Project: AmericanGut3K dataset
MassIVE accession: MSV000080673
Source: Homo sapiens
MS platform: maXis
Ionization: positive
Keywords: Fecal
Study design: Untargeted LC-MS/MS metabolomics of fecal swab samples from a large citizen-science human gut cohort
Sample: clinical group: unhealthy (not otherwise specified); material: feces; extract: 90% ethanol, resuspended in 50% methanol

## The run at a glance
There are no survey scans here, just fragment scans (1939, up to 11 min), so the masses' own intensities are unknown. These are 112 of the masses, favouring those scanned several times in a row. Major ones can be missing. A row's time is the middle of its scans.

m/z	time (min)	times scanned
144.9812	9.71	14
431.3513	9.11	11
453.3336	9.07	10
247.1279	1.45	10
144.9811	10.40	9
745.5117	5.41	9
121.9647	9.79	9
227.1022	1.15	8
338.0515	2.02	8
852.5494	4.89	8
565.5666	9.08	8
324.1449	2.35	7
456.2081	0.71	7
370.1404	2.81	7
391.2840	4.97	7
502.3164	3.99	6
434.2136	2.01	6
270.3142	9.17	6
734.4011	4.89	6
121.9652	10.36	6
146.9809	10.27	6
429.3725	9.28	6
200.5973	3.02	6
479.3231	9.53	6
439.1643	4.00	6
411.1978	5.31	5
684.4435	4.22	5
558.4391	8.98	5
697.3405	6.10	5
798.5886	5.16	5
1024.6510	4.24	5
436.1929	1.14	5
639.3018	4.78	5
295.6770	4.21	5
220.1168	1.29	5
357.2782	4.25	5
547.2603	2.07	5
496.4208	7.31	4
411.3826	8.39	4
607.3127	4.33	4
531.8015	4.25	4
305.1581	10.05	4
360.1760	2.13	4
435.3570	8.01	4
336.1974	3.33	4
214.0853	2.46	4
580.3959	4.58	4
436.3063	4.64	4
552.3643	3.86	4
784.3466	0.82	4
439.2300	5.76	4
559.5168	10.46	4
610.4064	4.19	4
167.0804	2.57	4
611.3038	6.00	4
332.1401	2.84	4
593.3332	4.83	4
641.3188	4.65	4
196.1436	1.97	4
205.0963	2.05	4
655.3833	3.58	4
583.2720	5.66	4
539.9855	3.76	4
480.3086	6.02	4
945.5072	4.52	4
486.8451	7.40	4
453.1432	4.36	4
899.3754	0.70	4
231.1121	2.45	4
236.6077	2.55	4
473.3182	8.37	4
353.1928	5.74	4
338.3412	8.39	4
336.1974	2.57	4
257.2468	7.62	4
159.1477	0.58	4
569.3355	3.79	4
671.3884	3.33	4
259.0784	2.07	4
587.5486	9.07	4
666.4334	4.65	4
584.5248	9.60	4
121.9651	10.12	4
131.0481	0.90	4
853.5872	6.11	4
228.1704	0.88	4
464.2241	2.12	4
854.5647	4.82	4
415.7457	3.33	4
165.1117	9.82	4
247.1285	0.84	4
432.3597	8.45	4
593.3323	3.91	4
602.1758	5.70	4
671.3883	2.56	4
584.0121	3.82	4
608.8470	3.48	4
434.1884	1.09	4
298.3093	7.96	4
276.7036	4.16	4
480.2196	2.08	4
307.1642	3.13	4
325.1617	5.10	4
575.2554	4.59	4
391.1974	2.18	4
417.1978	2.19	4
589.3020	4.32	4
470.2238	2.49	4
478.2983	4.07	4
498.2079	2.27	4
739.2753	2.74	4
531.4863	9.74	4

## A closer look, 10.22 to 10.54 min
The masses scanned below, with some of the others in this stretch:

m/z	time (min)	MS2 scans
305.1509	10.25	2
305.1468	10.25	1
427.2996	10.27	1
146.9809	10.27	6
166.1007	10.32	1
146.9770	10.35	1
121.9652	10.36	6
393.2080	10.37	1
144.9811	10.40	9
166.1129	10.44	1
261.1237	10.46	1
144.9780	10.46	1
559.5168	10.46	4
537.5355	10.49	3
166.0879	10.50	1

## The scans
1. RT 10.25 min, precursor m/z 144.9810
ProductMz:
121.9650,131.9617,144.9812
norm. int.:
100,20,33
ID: Likely inorganic or metal-containing ion. (p = 0.80)

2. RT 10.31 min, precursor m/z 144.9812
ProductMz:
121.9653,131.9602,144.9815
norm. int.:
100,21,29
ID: Likely inorganic or metal-containing ion. (p = 0.80)

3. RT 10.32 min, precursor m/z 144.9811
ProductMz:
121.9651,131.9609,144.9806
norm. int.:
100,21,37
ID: Likely inorganic or metal-containing ion. (p = 0.80)

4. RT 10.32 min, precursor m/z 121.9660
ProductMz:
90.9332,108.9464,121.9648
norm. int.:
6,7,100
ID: Likely inorganic or metal-containing ion. (p = 0.80)

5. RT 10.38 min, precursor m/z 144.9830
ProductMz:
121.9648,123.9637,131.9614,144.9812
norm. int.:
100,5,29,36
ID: Tentative composition C5H2N2NaS+. A better scan would help confirm this. Much of the strong signal is not assigned to this ion.

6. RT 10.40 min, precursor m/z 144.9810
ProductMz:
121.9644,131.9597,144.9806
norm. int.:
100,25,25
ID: Likely inorganic or metal-containing ion. (p = 0.80)

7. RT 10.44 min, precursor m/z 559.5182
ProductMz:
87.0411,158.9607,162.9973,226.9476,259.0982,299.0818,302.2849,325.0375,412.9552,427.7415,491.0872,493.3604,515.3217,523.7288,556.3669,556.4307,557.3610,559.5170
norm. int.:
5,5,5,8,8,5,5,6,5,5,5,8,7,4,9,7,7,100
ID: Tentative composition C34H68N2NaO2+. This ion alone may not settle the call.

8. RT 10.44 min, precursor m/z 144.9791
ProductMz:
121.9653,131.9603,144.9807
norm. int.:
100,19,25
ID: Likely inorganic or metal-containing ion. A better scan would help confirm this. (p = 0.70)

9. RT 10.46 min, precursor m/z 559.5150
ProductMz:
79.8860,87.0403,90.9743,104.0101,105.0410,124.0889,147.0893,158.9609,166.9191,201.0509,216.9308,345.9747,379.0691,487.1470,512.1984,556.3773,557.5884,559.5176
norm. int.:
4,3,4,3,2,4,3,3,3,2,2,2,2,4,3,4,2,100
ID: Tentative composition C34H68N2NaO2+. This ion alone may not settle the call.

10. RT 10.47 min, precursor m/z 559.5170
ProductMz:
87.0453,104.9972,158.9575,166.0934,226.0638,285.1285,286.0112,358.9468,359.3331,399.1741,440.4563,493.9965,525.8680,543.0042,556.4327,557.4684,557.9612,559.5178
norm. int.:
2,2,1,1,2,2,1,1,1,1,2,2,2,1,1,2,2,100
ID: Tentative composition C34H68N2NaO2+. This ion alone may not settle the call.

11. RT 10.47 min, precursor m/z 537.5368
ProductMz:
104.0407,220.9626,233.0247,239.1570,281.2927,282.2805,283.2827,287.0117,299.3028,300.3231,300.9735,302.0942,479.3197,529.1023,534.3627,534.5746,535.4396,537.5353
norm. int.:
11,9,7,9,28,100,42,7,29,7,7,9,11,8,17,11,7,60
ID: Tentative composition C34H69N2O2+. A better scan would help confirm this.

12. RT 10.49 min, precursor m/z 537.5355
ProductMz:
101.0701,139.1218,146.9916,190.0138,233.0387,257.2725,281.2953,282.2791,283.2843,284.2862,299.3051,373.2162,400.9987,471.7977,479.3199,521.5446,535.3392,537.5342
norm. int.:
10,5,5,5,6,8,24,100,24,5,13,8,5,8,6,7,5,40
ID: Ion C34H69N2O2+, likely [M+H]+ of C34H68N2O2; structure open. A better scan would help confirm this. (p = 0.75).
Chance of each structure for C34H68N2O2 [M+H]+: N-[2-(hexadecanoylamino)ethyl]hexadecanamide, CCCCCCCCCCCCCCCC(=O)NCCNC(=O)CCCCCCCCCCCCCCC, p=0.28 | 2-hexyl-N-[2-(2-hexyldecanoylamino)ethyl]decanamide, CCCCCCCCC(CCCCCC)C(=O)NCCNC(=O)C(CCCCCC)CCCCCCCC, p=0.05 | not listed, p=0.67

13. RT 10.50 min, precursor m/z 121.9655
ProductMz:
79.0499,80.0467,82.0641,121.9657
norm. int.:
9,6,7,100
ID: Likely inorganic or metal-containing ion. A better scan would help confirm this. (p = 0.70)

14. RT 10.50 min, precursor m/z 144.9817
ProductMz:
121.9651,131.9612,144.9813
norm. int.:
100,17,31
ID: Likely inorganic or metal-containing ion. (p = 0.80)

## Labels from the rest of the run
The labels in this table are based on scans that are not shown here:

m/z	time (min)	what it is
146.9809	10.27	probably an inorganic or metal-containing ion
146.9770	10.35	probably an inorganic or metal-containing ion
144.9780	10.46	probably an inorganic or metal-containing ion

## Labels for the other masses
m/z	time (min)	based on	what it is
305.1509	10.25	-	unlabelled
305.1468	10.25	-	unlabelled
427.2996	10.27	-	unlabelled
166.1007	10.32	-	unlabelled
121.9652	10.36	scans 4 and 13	probably an inorganic or metal-containing ion
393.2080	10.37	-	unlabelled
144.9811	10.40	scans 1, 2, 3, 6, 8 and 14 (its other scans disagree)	probably an inorganic or metal-containing ion
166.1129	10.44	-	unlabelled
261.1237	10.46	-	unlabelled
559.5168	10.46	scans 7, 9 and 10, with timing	probably [M+Na]+ of the molecule that gives 537.5355 (C34H68N2O2)
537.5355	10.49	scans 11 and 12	probably C34H68N2O2 [M+H]+
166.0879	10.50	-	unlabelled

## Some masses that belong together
- At 10.49 min, 2 masses probably come from one molecule, C34H68N2O2: 537.5355 [M+H]+ and 559.5168 [M+Na]+.